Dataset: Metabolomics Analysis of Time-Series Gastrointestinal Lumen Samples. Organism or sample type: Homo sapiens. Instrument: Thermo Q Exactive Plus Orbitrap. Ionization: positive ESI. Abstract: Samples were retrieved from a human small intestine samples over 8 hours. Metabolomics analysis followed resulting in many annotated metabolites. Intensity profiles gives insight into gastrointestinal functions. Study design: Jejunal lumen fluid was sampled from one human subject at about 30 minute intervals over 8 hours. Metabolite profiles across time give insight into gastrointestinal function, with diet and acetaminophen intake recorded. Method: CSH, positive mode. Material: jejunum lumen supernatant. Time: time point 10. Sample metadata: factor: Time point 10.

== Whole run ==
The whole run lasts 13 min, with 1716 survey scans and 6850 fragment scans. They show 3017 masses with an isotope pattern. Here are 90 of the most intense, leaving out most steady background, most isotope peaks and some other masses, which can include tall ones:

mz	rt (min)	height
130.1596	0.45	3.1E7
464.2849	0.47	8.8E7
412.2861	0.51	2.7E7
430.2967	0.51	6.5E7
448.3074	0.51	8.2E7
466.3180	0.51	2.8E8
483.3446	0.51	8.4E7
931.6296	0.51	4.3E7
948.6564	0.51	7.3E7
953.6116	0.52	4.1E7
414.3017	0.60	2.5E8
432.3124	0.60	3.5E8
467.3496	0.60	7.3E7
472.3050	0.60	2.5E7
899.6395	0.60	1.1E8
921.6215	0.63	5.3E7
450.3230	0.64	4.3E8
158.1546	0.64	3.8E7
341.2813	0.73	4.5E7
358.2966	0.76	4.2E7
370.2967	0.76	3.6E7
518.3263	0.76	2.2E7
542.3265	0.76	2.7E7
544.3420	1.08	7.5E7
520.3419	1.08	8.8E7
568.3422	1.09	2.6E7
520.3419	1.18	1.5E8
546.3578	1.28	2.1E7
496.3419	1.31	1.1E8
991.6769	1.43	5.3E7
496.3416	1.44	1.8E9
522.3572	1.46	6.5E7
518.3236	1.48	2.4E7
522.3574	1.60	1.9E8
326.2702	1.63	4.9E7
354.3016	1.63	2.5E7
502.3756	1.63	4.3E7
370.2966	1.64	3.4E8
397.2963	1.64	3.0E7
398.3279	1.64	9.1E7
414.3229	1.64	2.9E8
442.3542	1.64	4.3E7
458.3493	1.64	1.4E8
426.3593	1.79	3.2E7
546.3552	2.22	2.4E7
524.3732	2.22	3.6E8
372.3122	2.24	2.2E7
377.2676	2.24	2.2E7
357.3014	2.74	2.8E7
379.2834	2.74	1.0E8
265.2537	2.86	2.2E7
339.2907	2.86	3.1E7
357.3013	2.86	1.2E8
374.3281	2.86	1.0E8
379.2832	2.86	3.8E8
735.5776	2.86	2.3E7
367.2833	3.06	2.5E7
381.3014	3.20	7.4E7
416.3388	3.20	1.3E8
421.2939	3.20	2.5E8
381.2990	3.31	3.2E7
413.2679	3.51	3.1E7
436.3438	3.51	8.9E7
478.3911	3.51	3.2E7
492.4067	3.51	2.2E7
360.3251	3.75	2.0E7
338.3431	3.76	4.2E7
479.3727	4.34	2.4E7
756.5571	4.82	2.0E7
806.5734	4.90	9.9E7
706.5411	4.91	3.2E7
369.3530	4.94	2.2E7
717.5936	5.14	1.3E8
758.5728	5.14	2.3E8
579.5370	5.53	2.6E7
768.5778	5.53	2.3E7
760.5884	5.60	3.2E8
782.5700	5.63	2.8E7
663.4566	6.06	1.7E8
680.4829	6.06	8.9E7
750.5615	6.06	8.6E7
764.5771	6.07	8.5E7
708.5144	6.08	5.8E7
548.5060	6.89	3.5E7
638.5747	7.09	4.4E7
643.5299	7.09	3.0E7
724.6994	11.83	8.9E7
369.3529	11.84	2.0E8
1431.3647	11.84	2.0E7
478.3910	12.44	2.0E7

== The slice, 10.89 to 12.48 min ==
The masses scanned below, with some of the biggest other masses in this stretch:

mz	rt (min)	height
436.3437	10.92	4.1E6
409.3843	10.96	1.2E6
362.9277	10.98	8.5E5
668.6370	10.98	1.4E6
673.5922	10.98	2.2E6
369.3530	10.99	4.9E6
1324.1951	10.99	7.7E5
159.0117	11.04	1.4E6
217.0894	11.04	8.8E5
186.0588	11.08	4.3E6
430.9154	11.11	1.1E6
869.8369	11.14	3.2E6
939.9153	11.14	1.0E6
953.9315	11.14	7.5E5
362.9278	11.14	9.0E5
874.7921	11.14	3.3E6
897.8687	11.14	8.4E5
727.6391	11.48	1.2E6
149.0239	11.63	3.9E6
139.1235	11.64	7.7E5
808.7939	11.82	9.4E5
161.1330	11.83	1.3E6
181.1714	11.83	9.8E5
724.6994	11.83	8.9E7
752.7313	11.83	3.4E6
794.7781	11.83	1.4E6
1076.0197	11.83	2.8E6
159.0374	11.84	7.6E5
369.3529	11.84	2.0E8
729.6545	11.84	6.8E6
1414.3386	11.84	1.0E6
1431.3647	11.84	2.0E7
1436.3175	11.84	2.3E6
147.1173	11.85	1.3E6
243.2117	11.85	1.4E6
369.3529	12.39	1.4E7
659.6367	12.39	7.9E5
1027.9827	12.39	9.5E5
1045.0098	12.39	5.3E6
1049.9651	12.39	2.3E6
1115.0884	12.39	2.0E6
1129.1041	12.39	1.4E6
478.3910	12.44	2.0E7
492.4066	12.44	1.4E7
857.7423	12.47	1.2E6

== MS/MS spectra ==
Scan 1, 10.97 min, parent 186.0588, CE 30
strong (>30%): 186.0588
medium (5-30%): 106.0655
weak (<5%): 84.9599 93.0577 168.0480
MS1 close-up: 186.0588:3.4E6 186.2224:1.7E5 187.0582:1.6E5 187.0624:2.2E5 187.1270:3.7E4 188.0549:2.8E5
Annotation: Tentative composition C8H12NO2S+. This spectrum alone may not be enough to confirm it.
Peaks:
  93.0577 C6H7N+•
  106.0655 C7H8N+
  168.0480 C8H10NOS+
  186.0588 C8H12NO2S+ precursor

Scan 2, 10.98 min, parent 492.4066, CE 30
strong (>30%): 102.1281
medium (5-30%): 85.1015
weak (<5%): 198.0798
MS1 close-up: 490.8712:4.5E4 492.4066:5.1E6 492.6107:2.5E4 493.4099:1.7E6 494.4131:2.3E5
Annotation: Tentative composition C30H54NO4+.
Peaks:
  85.1015 C6H13+
  102.1281 C6H16N+

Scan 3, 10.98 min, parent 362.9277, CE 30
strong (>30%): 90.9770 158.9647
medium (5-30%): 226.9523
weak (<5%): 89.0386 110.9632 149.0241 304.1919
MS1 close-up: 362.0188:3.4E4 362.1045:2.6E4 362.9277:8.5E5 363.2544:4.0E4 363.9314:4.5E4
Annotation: Reads as salt cluster ion.

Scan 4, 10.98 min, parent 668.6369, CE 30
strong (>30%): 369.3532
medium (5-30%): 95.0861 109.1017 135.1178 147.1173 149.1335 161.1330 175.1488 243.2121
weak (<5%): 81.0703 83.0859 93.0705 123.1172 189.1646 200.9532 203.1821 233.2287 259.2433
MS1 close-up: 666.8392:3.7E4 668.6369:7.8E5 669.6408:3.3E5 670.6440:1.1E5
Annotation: Lipid: CE 18:1 (C45H78O2, [M+NH4]+). Double-bond position and branching are not determined.
Peaks:
  81.0703 C6H9+
  95.0861 C7H11+
  109.1017 C8H13+
  135.1178 C10H15+
  147.1173 C11H15+
  149.1335 C11H17+
  161.1330 C12H17+
  175.1488 C13H19+
  189.1646 C14H21+
  243.2121 C18H27+
  369.3532 C27H45+

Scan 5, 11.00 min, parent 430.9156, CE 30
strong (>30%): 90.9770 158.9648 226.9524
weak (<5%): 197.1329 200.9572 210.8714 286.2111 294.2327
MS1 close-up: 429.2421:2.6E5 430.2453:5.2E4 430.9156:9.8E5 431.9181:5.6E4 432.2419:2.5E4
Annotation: Reads as salt cluster ion.

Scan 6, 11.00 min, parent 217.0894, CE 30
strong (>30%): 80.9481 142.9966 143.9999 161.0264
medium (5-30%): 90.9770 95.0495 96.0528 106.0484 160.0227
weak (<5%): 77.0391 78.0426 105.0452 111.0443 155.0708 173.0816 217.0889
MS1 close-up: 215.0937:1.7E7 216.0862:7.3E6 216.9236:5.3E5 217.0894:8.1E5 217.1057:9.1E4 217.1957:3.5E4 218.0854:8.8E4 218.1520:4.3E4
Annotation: Mass differences fit C4H8 to 161.0264. Small ions: 95.0495 C6H7O+.

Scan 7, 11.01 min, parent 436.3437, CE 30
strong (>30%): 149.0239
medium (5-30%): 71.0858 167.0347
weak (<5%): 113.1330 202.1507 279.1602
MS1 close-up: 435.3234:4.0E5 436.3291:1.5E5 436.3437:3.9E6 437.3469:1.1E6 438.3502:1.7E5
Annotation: Likely formula C26H42O4 ([M+NH4]+, ion C26H46NO4+).
Chance of each structure for C26H42O4 [M+NH4]+:
  Dinonyl phthalate, CCCCCCCCCOC(=O)c1ccccc1C(=O)OCCCCCCCCC, p=0.11
  Octyl decyl phthalate, CCCCCCCCCCOC(=O)c1ccccc1C(=O)OCCCCCCCC, p=0.05
  1-O-heptyl 2-O-undecyl benzene-1,2-dicarboxylate, CCCCCCCCCCCOC(=O)c1ccccc1C(=O)OCCCCCCC, p=0.04
  bis(2-ethylheptyl) benzene-1,2-dicarboxylate, CCCCCC(CC)COC(=O)c1ccccc1C(=O)OCC(CC)CCCCC, p=0.03
  not listed, p=0.77
Peaks:
  71.0858 C5H11+
  149.0239 C8H5O3+
  167.0347 C8H7O4+

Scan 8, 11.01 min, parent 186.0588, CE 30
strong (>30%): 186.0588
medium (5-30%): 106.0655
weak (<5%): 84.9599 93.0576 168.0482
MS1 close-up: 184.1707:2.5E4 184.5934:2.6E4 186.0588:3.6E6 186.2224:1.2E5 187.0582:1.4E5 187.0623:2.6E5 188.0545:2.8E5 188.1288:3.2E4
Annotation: Tentative composition C8H12NO2S+. This spectrum alone may not be enough to confirm it.
Peaks:
  93.0576 C6H7N+•
  106.0655 C7H8N+
  168.0482 C8H10NOS+
  186.0588 C8H12NO2S+ precursor

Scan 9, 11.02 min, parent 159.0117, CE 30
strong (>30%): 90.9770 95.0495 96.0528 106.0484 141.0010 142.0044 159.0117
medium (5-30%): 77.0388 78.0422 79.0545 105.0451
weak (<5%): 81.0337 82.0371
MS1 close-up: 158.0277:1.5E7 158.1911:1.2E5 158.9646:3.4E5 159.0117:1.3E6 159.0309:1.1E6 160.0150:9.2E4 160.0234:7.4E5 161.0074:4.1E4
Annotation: Ion formula C6H7O3S+; adduct and structure open. Much of the strong signal is not assigned to this ion. The spectrum may be mixed.

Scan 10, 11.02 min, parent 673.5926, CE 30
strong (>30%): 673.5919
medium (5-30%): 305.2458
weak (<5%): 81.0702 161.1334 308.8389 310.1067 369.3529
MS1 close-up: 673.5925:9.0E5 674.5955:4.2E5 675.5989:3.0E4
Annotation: Appears at about the same time as scan 4, and together they fit one molecule, C45H78O2, as [M+NH4]+ there and [M+Na]+ here. The ion is then C45H78NaO2+.
Peaks:
  81.0702 C6H9+
  161.1334 C12H17+
  305.2458 C18H34NaO2+
  369.3529 C27H45+
  673.5919 C45H78NaO2+ precursor

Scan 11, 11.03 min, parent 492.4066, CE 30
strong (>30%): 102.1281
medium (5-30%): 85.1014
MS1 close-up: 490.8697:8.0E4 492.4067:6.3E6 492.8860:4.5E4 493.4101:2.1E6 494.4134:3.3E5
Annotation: Tentative composition C30H54NO4+.
Peaks:
  85.1014 C6H13+
  102.1281 C6H16N+

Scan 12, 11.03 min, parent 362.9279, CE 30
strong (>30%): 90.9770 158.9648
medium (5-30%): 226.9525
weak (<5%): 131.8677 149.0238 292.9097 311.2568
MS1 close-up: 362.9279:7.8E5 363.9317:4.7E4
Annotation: Reads as salt cluster ion.

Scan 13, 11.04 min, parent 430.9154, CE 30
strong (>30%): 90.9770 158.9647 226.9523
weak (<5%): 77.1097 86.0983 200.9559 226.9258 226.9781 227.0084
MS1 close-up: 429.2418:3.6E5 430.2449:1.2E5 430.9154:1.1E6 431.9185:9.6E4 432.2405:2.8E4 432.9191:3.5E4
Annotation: Reads as salt cluster ion.

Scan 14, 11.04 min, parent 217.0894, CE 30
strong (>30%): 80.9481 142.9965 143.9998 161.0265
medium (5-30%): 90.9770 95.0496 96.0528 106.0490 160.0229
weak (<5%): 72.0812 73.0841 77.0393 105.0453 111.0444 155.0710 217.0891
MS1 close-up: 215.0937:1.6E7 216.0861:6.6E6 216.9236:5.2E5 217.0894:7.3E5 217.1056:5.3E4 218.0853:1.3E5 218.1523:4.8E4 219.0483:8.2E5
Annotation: Mass differences fit C4H8 to 161.0265. Small ions: 95.0496 C6H7O+.

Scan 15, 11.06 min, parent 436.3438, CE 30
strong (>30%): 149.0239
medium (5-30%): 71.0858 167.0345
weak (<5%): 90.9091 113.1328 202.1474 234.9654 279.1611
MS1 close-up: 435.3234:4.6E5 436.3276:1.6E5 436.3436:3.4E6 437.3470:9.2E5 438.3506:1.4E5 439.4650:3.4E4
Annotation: Likely formula C26H42O4 ([M+NH4]+, ion C26H46NO4+).
Chance of each structure for C26H42O4 [M+NH4]+:
  Dinonyl phthalate, CCCCCCCCCOC(=O)c1ccccc1C(=O)OCCCCCCCCC, p=0.11
  Octyl decyl phthalate, CCCCCCCCCCOC(=O)c1ccccc1C(=O)OCCCCCCCC, p=0.05
  1-O-heptyl 2-O-undecyl benzene-1,2-dicarboxylate, CCCCCCCCCCCOC(=O)c1ccccc1C(=O)OCCCCCCC, p=0.04
  bis(2-ethylheptyl) benzene-1,2-dicarboxylate, CCCCCC(CC)COC(=O)c1ccccc1C(=O)OCC(CC)CCCCC, p=0.03
  not listed, p=0.77
Peaks:
  71.0858 C5H11+
  149.0239 C8H5O3+
  167.0345 C8H7O4+

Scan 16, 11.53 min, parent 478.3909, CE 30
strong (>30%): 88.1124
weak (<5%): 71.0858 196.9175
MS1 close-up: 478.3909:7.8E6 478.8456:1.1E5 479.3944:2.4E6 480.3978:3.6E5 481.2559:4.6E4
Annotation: Ion formula C29H52NO4+; adduct and structure open.
Peaks:
  88.1124 C5H14N+

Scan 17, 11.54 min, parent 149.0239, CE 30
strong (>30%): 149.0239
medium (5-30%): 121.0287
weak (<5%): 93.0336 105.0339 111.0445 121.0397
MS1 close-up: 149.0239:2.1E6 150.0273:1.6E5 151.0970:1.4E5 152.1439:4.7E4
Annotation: Ion formula C8H5O3+; adduct and structure open. May be an in-source fragment.
Peaks:
  93.0336 C6H5O+
  121.0287 C7H5O2+
  149.0239 C8H5O3+ precursor

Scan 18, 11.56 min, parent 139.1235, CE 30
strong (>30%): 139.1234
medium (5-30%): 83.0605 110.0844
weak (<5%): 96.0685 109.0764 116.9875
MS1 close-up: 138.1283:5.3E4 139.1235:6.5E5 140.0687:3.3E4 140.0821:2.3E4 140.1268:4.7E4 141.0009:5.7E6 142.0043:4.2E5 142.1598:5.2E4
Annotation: Likely formula C8H14N2 ([M+H]+, ion C8H15N2+).
Peaks:
  83.0605 C4H7N2+
  109.0764 C6H9N2+
  139.1234 C8H15N2+ precursor

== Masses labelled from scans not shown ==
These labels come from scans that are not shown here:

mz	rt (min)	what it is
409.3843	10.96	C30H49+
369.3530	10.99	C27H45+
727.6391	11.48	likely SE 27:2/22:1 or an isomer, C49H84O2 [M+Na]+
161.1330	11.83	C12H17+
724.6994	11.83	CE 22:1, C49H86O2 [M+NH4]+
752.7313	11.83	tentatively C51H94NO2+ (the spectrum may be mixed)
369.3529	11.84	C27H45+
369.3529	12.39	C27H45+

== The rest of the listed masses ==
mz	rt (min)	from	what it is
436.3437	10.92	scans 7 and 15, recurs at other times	probably C26H42O4 [M+NH4]+ (perhaps background, or a peak's tail)
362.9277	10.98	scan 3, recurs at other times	probably a salt cluster ion (perhaps background, or a peak's tail)
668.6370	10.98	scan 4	CE 18:1, C45H78O2 [M+NH4]+
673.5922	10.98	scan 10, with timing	probably [M+Na]+ of the molecule that gives 668.6370 (CE 18:1)
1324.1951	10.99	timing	probably [2M+Na]+ of the molecule that gives 668.6370 (CE 18:1)
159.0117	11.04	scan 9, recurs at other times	probably C6H7O3S+ (the spectrum may be mixed) (perhaps background, or a peak's tail)
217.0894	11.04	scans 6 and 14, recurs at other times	unlabelled (perhaps background, or a peak's tail)
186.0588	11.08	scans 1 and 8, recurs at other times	tentatively C8H12NO2S+ (perhaps background, or a peak's tail)
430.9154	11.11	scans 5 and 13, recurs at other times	probably a salt cluster ion (perhaps background, or a peak's tail)
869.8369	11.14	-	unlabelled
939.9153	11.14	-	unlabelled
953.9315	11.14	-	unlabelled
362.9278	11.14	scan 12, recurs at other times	probably a salt cluster ion (perhaps background, or a peak's tail)
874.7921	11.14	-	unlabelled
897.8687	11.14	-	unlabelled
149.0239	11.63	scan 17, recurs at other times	C8H5O3+ (perhaps background, or a peak's tail)
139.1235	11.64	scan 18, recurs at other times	probably C8H14N2 [M+H]+ (perhaps background, or a peak's tail)
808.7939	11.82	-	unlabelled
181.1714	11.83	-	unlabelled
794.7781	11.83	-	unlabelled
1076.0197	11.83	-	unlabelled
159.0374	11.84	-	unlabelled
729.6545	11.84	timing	probably [M+Na]+ of the molecule that gives 724.6994 (CE 22:1)
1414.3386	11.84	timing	probably [2M+H]+ of the molecule that gives 724.6994 (CE 22:1)
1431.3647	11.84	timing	probably [2M+NH4]+ of the molecule that gives 724.6994 (CE 22:1)
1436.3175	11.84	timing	probably [2M+Na]+ of the molecule that gives 724.6994 (CE 22:1)
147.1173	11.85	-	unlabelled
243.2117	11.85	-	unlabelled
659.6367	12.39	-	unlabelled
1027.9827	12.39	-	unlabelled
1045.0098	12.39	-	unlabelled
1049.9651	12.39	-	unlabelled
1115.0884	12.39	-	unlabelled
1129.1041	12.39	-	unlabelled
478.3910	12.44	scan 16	C29H52NO4+
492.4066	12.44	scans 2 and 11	tentatively C30H54NO4+
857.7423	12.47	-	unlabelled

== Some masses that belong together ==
- At 10.98 min, 3 masses probably come from one molecule, CE 18:1 (C45H78O2): 668.6370 [M+NH4]+, 673.5922 [M+Na]+ and 1324.1951 [2M+Na]+.
- At 11.83 min, 5 masses probably come from one molecule, CE 22:1 (C49H86O2): 724.6994 [M+NH4]+, 729.6545 [M+Na]+, 1414.3386 [2M+H]+, 1436.3175 [2M+Na]+ and 1431.3647 [2M+NH4]+.